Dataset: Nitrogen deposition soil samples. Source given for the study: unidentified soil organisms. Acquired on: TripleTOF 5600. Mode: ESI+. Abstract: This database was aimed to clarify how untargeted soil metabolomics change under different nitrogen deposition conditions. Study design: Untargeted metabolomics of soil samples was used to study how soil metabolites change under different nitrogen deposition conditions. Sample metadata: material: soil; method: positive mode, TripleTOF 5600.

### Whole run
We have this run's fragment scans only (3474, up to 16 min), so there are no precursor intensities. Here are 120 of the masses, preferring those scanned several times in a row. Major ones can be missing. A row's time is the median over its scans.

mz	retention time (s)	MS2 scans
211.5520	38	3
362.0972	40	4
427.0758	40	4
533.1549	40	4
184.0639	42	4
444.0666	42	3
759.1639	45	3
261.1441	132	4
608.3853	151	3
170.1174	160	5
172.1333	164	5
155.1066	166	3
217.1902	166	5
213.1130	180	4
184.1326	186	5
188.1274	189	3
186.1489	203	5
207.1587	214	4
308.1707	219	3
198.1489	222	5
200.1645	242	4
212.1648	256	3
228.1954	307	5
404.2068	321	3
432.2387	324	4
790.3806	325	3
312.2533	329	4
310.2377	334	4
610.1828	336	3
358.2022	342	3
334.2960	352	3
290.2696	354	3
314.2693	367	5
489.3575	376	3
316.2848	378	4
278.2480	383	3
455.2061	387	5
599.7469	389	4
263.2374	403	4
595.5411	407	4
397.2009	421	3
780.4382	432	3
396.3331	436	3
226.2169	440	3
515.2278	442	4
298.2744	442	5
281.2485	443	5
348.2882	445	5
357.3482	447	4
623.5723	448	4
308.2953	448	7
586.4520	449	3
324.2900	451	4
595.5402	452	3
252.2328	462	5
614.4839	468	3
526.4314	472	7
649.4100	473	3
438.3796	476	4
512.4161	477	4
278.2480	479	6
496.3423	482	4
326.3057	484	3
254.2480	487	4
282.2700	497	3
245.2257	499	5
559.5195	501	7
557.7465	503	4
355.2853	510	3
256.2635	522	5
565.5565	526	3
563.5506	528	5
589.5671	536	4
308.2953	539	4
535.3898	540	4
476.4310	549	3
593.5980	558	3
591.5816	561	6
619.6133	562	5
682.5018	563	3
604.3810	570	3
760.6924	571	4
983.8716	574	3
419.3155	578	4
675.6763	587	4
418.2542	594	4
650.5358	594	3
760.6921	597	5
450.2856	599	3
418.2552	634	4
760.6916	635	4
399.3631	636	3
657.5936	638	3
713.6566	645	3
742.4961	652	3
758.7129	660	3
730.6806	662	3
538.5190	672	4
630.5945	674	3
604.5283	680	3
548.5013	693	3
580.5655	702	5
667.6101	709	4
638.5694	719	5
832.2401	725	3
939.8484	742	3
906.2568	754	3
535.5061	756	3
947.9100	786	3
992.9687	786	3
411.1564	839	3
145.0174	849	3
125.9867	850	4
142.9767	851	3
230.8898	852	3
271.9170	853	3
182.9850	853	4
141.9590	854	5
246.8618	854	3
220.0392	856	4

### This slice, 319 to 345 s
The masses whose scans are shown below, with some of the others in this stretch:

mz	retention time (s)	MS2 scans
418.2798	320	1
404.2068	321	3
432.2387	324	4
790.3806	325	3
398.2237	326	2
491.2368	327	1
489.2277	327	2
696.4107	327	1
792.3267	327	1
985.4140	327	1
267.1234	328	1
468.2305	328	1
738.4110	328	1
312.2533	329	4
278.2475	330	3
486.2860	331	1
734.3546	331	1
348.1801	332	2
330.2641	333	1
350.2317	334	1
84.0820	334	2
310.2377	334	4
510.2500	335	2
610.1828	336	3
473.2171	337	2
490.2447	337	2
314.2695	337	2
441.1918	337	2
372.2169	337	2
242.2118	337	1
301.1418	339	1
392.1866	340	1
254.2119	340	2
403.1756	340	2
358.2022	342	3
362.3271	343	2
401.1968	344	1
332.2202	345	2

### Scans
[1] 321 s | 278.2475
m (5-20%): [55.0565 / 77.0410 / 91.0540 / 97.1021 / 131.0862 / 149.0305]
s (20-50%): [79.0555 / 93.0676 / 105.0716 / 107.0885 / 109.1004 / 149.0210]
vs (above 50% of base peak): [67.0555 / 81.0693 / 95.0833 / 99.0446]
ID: Ion formula C18H32NO+; adduct and structure open. A better scan would help confirm this.

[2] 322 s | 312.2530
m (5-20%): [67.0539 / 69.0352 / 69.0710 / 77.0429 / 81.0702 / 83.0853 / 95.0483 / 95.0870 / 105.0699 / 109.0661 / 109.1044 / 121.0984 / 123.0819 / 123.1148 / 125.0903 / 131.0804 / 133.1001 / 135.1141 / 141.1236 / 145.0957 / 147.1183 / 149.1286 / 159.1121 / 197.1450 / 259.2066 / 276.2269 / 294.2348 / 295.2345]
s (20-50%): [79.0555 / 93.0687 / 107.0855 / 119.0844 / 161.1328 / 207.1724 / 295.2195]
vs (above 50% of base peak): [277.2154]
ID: Ion formula C18H34NO3+; adduct and structure open.
Peak formulas, by exact mass: 67.0539 C5H7+ | 69.0710 C5H9+ | 79.0555 C6H7+ | 81.0702 C6H9+ | 83.0853 C6H11+ | 93.0687 C7H9+ | 95.0483 C6H7O+ | 105.0699 C8H9+ | 107.0855 C8H11+ | 109.0661 C7H9O+ | 119.0844 C9H11+ | 133.1001 C10H13+ | 161.1328 C12H17+ | 259.2066 C18H27O+ | 277.2154 C18H29O2+

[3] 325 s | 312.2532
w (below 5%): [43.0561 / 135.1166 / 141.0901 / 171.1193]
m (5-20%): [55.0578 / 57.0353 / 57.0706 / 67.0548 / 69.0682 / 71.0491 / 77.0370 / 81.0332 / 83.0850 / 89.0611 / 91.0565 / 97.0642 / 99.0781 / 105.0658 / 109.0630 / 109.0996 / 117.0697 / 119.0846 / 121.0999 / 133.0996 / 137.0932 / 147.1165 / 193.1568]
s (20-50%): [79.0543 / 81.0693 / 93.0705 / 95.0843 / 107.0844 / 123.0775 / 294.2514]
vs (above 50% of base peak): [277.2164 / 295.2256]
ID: Ion formula C18H34NO3+; adduct and structure open.
Peak formulas, by exact mass: 57.0706 C4H9+ | 67.0548 C5H7+ | 71.0491 C4H7O+ | 79.0543 C6H7+ | 81.0332 C5H5O+ | 81.0693 C6H9+ | 83.0850 C6H11+ | 93.0705 C7H9+ | 95.0843 C7H11+ | 97.0642 C6H9O+ | 107.0844 C8H11+ | 117.0697 C9H9+ | 119.0846 C9H11+ | 147.1165 C11H15+ | 277.2164 C18H29O2+ | 295.2256 C18H31O3+

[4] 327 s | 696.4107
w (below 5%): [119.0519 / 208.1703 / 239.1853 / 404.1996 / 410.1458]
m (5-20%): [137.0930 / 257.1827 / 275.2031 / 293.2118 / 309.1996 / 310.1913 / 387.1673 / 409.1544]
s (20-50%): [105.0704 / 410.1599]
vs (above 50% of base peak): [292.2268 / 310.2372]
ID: Tentative composition C40H58NO9+.
Peak formulas, by exact mass: 105.0704 C8H9+ | 292.2268 C18H30NO2+ | 293.2118 C18H29O3+ | 310.2372 C18H32NO3+ | 409.1544 C23H23NO6+• | 410.1458 C19H24NO9+ | 410.1599 C23H24NO6+

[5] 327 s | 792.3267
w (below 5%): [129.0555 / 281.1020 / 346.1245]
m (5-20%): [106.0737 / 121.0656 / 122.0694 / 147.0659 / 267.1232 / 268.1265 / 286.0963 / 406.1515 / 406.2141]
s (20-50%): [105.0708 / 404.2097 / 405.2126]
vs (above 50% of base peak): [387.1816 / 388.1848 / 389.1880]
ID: Low-mass fragments fit 121.0656 C8H9O+, 105.0708 C8H9+.

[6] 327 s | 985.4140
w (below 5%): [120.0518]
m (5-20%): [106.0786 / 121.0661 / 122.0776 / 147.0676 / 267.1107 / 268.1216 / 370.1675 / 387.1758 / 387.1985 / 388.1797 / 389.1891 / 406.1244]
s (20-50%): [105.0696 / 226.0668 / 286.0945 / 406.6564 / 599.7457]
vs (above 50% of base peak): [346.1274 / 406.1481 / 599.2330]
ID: Low-mass fragments fit 121.0661 C8H9O+, 105.0696 C8H9+.

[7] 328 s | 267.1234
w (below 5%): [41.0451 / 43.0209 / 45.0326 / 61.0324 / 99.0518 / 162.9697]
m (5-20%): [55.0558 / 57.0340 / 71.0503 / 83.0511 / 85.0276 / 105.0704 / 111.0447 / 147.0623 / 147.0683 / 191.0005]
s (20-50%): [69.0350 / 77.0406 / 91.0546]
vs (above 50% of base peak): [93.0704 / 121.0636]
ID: Ion formula C14H19O5+; adduct and structure open.
Ranked candidates for C14H20O6 [M+H-H2O]+: 6% Cc1ccc(C2OC(CO)C(O)C(C(O)CO)O2)cc1 | 6% Cc1ccc(C2OCC(O)C(C(O)C(O)CO)O2)cc1 | 88% not listed
Peak formulas, by exact mass: 45.0326 C2H5O+ | 57.0340 C3H5O+ | 71.0503 C4H7O+ | 85.0276 C4H5O2+ | 91.0546 C7H7+ | 93.0704 C7H9+ | 105.0704 C8H9+ | 111.0447 C6H7O2+ | 121.0636 C8H9O+

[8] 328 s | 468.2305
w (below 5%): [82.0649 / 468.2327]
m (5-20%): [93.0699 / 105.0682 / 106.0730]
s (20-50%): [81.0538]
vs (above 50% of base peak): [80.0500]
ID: Low-mass fragments fit 93.0699 C7H9+, 80.0500 C5H6N+.

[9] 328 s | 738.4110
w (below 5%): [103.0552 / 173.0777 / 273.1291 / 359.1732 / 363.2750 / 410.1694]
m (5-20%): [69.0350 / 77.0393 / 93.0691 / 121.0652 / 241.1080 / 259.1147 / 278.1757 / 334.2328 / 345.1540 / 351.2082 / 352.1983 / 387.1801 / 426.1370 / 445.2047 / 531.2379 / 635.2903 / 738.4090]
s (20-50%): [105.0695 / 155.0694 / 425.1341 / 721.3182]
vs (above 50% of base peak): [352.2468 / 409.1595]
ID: Low-mass fragments fit 105.0695 C8H9+, 77.0393 C6H5+.

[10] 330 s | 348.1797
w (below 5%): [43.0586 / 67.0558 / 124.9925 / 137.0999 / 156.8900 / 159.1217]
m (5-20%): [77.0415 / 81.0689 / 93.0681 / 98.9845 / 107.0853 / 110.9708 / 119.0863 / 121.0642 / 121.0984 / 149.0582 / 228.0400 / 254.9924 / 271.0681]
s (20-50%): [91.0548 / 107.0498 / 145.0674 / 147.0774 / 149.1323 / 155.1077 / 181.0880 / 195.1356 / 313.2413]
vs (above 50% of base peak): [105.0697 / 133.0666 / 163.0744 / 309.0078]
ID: Tentative composition C19H26NO5+.

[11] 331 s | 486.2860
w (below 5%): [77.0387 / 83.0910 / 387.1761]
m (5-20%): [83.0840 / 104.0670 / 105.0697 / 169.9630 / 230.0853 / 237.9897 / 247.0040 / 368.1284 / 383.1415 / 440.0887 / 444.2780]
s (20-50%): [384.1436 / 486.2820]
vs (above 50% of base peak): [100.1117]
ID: Low-mass fragments fit 105.0697 C8H9+, 100.1117 C6H14N+.

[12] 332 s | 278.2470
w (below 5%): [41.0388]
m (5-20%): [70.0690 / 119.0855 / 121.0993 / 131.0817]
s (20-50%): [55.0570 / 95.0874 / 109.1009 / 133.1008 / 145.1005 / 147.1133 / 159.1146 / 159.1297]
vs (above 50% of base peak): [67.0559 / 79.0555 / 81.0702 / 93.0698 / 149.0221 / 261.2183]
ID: Ion formula C18H32NO+; adduct and structure open. A better scan would help confirm this.

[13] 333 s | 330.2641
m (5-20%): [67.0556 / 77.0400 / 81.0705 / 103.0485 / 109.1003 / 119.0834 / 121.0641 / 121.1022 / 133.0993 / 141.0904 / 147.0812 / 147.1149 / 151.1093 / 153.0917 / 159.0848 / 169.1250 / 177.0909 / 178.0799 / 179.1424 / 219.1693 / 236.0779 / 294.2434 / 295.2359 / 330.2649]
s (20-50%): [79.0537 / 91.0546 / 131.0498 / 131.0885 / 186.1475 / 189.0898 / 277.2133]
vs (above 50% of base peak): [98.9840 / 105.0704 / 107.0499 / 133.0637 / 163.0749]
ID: Tentative composition C18H36NO4+.
Peak formulas, by exact mass: 79.0537 C6H7+ | 81.0705 C6H9+ | 91.0546 C7H7+ | 105.0704 C8H9+ | 107.0499 C7H7O+ | 109.1003 C8H13+ | 121.0641 C8H9O+ | 121.1022 C9H13+ | 131.0498 C9H7O+ | 133.0637 C9H9O+ | 141.0904 C8H13O2+ | 147.0812 C10H11O+ | 153.0917 C9H13O2+ | 163.0749 C10H11O2+ | 177.0909 C11H13O2+ | 179.1424 C12H19O+ | 186.1475 C10H20NO2+ | 294.2434 C18H32NO2+ | 330.2649 precursor

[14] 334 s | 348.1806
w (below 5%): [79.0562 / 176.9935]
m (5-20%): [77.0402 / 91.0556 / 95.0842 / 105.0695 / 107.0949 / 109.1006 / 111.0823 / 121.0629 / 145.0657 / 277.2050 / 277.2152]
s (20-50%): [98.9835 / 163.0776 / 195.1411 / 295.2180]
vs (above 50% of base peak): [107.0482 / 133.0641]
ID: Ion C19H26NO5+, likely [M+NH4]+ of C19H22O5; structure open.
Ranked candidates: 11% OCC(O)COc1ccc(Cc2ccc(OCC3CO3)cc2)cc1 as [M+NH4]+ | 7% Farinosone C, CC(C=CC(=O)NC(CO)Cc1ccc(O)cc1)=CC(C)CC(=O)O as [M+H]+ | 82% not listed
Peak formulas, by exact mass: 105.0695 C8H9+ | 107.0482 C7H7O+ | 109.1006 C8H13+ | 133.0641 C9H9O+ | 145.0657 C10H9O+

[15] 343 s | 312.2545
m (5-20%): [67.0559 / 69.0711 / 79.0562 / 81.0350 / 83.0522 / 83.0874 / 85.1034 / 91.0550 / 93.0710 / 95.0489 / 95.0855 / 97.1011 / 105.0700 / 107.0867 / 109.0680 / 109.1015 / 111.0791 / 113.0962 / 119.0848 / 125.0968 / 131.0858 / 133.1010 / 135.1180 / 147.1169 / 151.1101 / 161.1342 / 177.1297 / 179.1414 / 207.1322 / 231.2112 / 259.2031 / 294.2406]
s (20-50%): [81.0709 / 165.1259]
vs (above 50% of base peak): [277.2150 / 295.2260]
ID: Ion C18H34NO3+, likely [M+NH4]+ of C18H30O3; structure open.
Ranked candidates for C18H30O3 [M+NH4]+: 42% 8-(5-hexylfuran-2-yl)octanoic acid, CCCCCCc1ccc(CCCCCCCC(=O)O)o1 | 4% 5-pentyl-2-furannonanoic acid, CCCCCc1ccc(CCCCCCCCC(=O)O)o1 | 54% not listed
Peak formulas, by exact mass: 69.0711 C5H9+ | 81.0709 C6H9+ | 91.0550 C7H7+ | 93.0710 C7H9+ | 95.0489 C6H7O+ | 95.0855 C7H11+ | 97.1011 C7H13+ | 105.0700 C8H9+ | 107.0867 C8H11+ | 109.1015 C8H13+ | 113.0962 C7H13O+ | 119.0848 C9H11+ | 125.0968 C8H13O+ | 131.0858 C10H11+ | 133.1010 C10H13+ | 135.1180 C10H15+ | 147.1169 C11H15+ | 231.2112 C17H27+ | 277.2150 C18H29O2+ | 294.2406 C18H32NO2+ | 295.2260 C18H31O3+

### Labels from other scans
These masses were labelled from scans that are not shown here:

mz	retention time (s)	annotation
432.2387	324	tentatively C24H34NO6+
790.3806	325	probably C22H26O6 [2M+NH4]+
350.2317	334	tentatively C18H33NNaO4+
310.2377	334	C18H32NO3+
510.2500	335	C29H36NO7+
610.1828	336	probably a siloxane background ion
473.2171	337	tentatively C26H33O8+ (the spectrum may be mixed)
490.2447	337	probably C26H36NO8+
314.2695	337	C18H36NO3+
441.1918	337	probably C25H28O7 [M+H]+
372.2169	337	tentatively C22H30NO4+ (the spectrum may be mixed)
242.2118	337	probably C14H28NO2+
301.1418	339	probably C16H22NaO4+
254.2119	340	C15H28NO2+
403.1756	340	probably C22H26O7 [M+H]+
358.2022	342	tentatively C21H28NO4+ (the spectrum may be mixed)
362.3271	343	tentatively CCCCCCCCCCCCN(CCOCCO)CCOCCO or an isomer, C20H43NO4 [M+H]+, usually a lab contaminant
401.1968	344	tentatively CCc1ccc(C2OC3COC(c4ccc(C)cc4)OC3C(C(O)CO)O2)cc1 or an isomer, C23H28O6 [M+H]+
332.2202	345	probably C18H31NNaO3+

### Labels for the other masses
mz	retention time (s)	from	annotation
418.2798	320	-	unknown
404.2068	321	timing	probably [M+NH4]+ of the molecule that gives 790.3806 (C22H26O6)
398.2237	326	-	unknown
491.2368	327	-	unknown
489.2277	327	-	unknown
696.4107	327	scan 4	tentatively C40H58NO9+
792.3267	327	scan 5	unknown
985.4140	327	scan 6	unknown
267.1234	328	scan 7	C14H19O5+
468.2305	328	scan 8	unknown
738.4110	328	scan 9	unknown
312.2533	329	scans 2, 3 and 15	probably C18H30O3 [M+NH4]+
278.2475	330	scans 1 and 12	probably C18H32NO+
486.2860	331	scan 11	unknown
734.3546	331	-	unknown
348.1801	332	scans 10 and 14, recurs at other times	probably C19H22O5 [M+NH4]+ (perhaps background, or a peak's tail)
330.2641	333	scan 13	tentatively C18H36NO4+
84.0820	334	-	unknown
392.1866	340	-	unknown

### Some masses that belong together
- At 325 s, 2 masses probably come from one molecule, C22H26O6: 790.3806 [2M+NH4]+ and 404.2068 [M+NH4]+.